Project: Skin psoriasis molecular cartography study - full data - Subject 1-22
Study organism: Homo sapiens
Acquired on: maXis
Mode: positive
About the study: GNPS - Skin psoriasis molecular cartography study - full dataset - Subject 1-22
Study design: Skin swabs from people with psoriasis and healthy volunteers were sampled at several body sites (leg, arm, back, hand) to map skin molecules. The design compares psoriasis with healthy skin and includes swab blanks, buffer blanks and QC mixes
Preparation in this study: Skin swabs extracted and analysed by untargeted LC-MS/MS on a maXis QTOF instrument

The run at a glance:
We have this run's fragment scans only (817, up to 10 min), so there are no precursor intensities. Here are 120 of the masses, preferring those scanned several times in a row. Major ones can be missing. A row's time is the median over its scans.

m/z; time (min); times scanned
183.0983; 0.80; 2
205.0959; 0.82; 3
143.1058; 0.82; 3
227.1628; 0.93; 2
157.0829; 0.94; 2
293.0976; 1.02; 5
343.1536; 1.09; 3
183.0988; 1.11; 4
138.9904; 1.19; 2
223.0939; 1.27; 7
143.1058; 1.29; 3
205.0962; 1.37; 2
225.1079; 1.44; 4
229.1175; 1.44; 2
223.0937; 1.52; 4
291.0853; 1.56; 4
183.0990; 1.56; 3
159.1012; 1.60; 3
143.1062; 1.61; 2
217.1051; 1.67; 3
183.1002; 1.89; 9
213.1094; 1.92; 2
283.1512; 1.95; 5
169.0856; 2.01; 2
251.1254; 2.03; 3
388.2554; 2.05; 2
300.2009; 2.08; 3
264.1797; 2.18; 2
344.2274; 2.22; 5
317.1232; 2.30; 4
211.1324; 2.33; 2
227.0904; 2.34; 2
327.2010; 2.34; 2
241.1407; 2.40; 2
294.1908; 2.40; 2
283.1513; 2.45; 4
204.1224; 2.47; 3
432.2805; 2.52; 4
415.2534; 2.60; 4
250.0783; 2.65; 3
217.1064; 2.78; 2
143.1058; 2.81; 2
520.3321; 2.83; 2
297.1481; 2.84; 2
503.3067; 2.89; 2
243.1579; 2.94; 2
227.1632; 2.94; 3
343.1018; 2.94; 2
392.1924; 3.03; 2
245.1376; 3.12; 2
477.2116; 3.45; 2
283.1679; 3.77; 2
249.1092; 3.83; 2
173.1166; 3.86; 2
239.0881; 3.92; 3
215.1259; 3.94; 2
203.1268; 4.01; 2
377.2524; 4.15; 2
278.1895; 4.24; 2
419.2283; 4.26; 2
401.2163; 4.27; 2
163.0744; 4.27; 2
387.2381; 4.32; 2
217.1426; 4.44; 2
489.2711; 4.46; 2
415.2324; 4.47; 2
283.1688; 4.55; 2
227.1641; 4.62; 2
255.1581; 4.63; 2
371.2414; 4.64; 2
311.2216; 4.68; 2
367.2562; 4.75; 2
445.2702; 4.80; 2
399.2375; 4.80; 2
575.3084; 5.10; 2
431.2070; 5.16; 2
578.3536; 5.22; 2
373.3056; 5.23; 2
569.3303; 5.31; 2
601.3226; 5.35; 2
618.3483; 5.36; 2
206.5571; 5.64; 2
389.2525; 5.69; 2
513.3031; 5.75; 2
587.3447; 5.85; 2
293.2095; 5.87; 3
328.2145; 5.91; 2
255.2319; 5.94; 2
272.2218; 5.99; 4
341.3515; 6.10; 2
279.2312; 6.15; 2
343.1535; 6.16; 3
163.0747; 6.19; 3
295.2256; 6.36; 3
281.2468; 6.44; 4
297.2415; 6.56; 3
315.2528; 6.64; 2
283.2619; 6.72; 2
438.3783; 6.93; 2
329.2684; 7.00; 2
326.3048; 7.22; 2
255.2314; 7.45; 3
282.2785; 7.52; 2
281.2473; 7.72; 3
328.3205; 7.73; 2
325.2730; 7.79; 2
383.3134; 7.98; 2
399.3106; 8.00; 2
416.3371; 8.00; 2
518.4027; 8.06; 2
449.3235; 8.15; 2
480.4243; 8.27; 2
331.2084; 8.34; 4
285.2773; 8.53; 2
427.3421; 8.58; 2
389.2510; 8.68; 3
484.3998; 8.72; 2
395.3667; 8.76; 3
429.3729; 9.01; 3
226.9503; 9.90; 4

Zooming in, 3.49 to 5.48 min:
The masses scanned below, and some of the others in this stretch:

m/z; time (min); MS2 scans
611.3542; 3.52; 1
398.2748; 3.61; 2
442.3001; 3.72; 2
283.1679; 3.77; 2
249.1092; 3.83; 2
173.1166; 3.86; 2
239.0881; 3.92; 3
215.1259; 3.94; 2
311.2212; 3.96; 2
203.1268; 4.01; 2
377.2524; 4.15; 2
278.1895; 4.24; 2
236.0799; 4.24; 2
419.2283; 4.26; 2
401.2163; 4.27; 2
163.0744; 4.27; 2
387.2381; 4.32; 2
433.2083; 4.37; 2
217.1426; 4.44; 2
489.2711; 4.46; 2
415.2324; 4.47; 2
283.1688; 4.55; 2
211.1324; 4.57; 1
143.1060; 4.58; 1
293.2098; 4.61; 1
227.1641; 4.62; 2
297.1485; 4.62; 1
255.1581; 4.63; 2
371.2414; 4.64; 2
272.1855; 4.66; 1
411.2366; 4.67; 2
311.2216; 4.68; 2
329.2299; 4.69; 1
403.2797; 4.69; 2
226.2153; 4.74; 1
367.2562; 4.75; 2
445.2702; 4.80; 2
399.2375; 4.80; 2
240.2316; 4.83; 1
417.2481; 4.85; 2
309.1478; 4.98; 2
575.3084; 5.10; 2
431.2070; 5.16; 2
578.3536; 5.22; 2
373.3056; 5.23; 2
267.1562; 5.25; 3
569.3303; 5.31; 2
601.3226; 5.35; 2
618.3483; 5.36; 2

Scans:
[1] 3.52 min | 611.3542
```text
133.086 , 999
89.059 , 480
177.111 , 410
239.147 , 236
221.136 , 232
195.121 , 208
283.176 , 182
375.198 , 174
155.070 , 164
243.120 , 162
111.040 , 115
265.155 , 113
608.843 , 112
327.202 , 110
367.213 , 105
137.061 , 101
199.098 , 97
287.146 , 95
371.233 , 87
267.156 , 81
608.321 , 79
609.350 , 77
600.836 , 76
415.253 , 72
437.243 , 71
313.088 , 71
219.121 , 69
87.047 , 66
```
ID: Small ions: 89.059 C4H9O2+. Possible markers: 89.059 (polyethylene glycol unit).

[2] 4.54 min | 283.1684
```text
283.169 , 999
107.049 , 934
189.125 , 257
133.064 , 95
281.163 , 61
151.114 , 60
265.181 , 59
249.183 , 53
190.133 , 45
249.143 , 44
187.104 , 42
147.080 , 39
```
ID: Ion C19H23O2+, likely [M+H]+ of C19H22O2; structure open. Confidence 0.75.
Peak formulas, by exact mass:
  107.049 = C7H7O+ loss of C12H16O
  133.064 = C9H9O+ loss of C10H14O
  147.080 = C10H11O+ loss of C9H12O
  189.125 = C13H17O+ loss of C6H6O

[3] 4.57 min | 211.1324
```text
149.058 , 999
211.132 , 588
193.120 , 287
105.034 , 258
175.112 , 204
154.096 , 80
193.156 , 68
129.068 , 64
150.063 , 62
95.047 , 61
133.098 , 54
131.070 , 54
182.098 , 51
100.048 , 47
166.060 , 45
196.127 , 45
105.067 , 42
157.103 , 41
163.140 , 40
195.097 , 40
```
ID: Ion formula C12H19O3+; adduct and structure open. A better scan would help confirm this. Confidence 0.97.
Peak formulas, by exact mass:
  105.034 = C7H5O+
  131.070 = C6H11O3+ loss of C6H8
  149.058 = C9H9O2+
  175.112 = C12H15O+ loss of 2 H2O
  211.132 = C12H19O3+ (precursor)

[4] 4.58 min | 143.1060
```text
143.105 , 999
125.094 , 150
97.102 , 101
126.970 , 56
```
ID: Tentative composition C8H15O2+. A better scan would help confirm this.

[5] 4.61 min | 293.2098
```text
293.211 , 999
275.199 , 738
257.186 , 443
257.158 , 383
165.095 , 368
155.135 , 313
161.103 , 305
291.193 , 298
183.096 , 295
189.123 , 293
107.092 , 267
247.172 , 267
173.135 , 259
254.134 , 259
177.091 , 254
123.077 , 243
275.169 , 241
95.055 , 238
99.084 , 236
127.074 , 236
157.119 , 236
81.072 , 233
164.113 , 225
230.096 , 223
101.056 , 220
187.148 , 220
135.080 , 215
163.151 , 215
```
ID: Tentative composition C18H29O3+. Much of the strong signal is not assigned to this ion.

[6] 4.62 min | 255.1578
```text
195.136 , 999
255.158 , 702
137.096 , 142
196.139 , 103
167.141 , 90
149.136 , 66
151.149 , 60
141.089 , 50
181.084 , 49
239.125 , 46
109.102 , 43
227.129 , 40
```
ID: Tentative composition C14H23O4+. A better scan would help confirm this. Confidence 0.86.
Peak formulas, by exact mass:
  109.102 = C8H13+ loss of C6H10O4
  137.096 = C9H13O+ loss of C5H10O3
  181.084 = C10H13O3+ loss of C4H10O
  195.136 = C12H19O2+ loss of C2H4O2
  239.125 = C13H19O4+ loss of CH4
  255.158 = C14H23O4+ (precursor)

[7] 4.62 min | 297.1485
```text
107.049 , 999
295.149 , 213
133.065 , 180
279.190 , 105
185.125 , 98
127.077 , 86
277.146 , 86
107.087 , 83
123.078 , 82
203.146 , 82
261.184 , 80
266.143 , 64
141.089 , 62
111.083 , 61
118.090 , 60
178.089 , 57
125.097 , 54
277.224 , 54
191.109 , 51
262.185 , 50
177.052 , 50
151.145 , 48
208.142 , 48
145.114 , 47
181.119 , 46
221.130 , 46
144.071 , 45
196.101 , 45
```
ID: Ion C19H21O3+, likely [M+H]+ of C19H20O3; structure open. Confidence 0.80.
Ranked candidates for C19H20O3 [M+H]+:
  Platyphyllenone, O=C(C=CCCc1ccc(O)cc1)CCc1ccc(O)cc1 (0.19)
  something else (0.81)
Peak formulas, by exact mass:
  107.049 = C7H7O+ loss of C12H14O2
  133.065 = C9H9O+ loss of C10H12O2
  221.130 = C17H17+ loss of C2H4O3

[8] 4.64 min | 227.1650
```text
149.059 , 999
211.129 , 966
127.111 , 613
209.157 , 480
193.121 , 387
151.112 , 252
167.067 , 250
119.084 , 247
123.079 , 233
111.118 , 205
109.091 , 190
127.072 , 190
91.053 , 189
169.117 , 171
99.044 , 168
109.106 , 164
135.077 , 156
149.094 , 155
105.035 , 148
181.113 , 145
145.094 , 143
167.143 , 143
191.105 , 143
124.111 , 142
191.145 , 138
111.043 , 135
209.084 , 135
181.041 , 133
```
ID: Tentative composition C13H23O3+. Much of the strong signal is not assigned to this ion.

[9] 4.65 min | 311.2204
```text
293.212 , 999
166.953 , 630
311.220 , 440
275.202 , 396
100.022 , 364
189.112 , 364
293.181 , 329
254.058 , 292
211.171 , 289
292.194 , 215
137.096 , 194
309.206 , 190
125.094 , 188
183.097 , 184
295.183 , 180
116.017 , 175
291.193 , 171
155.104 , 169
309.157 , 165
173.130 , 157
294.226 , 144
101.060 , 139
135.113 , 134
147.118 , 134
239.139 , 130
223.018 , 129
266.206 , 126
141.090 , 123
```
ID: Ion C18H31O4+, likely [M+H]+ of C18H30O4; structure open.

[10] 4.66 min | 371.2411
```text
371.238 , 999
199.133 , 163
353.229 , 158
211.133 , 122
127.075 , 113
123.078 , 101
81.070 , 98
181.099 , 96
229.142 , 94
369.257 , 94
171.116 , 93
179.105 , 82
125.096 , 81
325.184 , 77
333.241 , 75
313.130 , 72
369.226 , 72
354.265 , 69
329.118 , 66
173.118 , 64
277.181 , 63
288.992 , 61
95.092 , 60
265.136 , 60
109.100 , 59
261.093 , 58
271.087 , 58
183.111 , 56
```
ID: Tentative composition C20H35O6+. A better scan would help confirm this.

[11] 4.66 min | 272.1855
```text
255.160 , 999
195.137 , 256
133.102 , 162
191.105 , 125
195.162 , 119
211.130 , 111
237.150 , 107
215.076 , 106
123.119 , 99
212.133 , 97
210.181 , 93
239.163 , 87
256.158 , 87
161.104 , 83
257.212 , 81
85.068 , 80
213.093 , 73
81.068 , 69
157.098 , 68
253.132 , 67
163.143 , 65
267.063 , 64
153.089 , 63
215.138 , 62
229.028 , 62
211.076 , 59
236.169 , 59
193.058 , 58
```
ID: Tentative composition C14H26NO4+.

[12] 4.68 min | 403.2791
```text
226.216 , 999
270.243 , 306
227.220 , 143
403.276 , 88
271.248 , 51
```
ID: Tentative composition C20H39N2O6+. Confidence 0.67.
Ranked candidates for C20H38N2O6 [M+H]+:
  CCCCCCCCCCCC(=O)N(CCO)CCN(CC(=O)O)CC(=O)O (0.28)
  CCCCCCCCCCCC(=O)NCCN(CCOCC(=O)O)CC(=O)O (0.10)
  something else (0.62)
Peak formulas, by exact mass:
  226.216 = C14H28NO+ loss of C6H11NO5
  270.243 = C16H32NO2+ loss of C4H7NO4
  403.276 = C20H39N2O6+ (precursor)

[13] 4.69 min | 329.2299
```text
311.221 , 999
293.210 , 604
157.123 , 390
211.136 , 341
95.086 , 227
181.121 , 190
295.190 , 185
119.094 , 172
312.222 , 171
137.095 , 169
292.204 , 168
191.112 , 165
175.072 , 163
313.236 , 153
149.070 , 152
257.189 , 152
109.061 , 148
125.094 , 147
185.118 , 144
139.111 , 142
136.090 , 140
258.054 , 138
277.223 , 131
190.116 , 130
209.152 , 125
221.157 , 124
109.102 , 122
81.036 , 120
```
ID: Ion formula C18H33O5+; adduct and structure open. A better scan would help confirm this.

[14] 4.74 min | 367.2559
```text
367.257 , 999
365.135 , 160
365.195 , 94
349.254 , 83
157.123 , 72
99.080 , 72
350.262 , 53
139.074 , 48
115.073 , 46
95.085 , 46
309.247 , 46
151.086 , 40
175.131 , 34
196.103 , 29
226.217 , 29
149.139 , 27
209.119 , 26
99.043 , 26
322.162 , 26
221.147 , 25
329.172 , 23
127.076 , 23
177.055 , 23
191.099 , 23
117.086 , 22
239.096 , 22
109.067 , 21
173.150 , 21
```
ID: Tentative composition C18H36N2NaO4+. Another ion of the same compound would help confirm this.

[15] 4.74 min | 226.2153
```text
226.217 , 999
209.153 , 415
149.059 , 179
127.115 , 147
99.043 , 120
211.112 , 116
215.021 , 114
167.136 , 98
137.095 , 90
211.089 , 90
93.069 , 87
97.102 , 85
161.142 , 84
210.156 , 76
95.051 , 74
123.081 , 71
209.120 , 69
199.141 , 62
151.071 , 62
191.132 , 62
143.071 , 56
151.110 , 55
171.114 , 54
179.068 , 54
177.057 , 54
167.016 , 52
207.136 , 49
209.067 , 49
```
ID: No annotation.

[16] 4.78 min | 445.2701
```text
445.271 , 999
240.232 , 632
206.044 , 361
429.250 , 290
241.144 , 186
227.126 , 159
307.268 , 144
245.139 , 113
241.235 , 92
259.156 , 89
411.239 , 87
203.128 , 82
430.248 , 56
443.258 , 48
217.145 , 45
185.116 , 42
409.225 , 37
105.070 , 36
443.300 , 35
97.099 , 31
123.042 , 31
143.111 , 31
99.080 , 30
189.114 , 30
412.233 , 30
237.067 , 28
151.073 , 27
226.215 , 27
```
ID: Tentative composition C20H42N2NaO5S+. Confidence 0.65.
Ranked candidates for C20H42N2O5S [M+Na]+:
  CCCCCCCCCCCC(=O)NCCC[N+](C)(C)CC(O)CS(=O)(=O)[O-] (0.21)
  something else (0.79)
Peak formulas, by exact mass:
  99.080 = C6H11O+
  105.070 = C8H9+
  123.042 = C5H8NaO2+
  151.073 = C7H12NaO2+
  185.116 = C10H17O3+
  203.128 = C10H19O4+
  226.215 = C14H28NO+
  227.126 = C12H19O4+
  240.232 = C15H30NO+
  241.144 = C13H21O4+
  245.139 = C12H21O5+
  307.268 = C17H36N2NaO+ loss of C3H6O4S
  445.271 = C20H42N2NaO5S+ (precursor)

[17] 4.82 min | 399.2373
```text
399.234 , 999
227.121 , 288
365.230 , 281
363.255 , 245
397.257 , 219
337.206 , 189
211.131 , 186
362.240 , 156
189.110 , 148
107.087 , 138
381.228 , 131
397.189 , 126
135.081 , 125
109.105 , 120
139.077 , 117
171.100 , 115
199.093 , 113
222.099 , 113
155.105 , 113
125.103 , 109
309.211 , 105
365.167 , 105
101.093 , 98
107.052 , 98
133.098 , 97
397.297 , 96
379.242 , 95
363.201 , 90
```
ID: Tentative composition C21H35O7+.

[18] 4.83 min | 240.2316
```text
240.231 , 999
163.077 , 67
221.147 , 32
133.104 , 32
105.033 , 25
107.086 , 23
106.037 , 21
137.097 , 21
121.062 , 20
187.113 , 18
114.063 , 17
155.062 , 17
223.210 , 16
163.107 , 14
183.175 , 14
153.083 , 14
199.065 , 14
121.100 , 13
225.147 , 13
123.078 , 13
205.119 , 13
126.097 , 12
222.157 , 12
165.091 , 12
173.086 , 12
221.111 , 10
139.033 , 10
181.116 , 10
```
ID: Tentative composition C15H30NO+.

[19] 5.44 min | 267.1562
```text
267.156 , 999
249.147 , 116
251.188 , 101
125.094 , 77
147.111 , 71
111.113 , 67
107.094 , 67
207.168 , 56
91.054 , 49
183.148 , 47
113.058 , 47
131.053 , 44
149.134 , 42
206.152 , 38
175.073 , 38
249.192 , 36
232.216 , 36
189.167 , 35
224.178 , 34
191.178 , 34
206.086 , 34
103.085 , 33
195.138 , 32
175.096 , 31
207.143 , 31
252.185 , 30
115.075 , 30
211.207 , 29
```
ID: Small ions: 147.111 C6H15N2O2+, 103.085 C4H11N2O+.

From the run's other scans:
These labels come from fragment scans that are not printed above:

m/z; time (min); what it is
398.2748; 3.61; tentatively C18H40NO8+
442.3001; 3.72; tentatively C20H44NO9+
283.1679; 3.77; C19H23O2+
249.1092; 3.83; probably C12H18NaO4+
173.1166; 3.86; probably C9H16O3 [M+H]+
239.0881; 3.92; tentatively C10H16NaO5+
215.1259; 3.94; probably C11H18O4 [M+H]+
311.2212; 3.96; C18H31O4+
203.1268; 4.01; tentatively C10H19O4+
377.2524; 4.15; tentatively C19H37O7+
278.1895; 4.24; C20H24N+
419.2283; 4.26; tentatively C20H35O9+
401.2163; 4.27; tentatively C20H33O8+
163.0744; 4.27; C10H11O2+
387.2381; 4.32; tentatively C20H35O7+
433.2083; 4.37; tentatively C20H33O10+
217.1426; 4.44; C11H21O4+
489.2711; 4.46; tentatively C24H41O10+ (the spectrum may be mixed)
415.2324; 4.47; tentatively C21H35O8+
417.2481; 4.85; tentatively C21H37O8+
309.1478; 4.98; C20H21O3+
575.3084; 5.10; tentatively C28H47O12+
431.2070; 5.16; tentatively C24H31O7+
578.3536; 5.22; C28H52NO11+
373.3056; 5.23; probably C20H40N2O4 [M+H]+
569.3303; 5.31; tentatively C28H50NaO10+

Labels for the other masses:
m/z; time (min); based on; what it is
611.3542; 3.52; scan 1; unassigned
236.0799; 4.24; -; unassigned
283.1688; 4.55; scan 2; probably C19H22O2 [M+H]+
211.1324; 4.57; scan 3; probably C12H19O3+
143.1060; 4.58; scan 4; tentatively C8H15O2+
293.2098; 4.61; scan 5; tentatively C18H29O3+ (the spectrum may be mixed)
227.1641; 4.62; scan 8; tentatively C13H23O3+ (the spectrum may be mixed)
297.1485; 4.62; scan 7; probably C19H20O3 [M+H]+
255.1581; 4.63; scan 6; tentatively C14H23O4+
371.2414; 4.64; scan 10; tentatively C20H35O6+
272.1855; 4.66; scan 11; tentatively C14H26NO4+
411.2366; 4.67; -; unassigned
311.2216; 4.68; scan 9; probably C18H30O4 [M+H]+
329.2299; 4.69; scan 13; probably C18H33O5+
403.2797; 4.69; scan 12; tentatively C20H39N2O6+
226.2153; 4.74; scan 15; unassigned
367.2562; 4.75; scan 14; tentatively C18H36N2NaO4+
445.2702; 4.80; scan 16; tentatively C20H42N2NaO5S+
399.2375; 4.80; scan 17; tentatively C21H35O7+
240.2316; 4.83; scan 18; tentatively C15H30NO+
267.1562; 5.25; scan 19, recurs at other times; unassigned (perhaps background, or a peak's tail)
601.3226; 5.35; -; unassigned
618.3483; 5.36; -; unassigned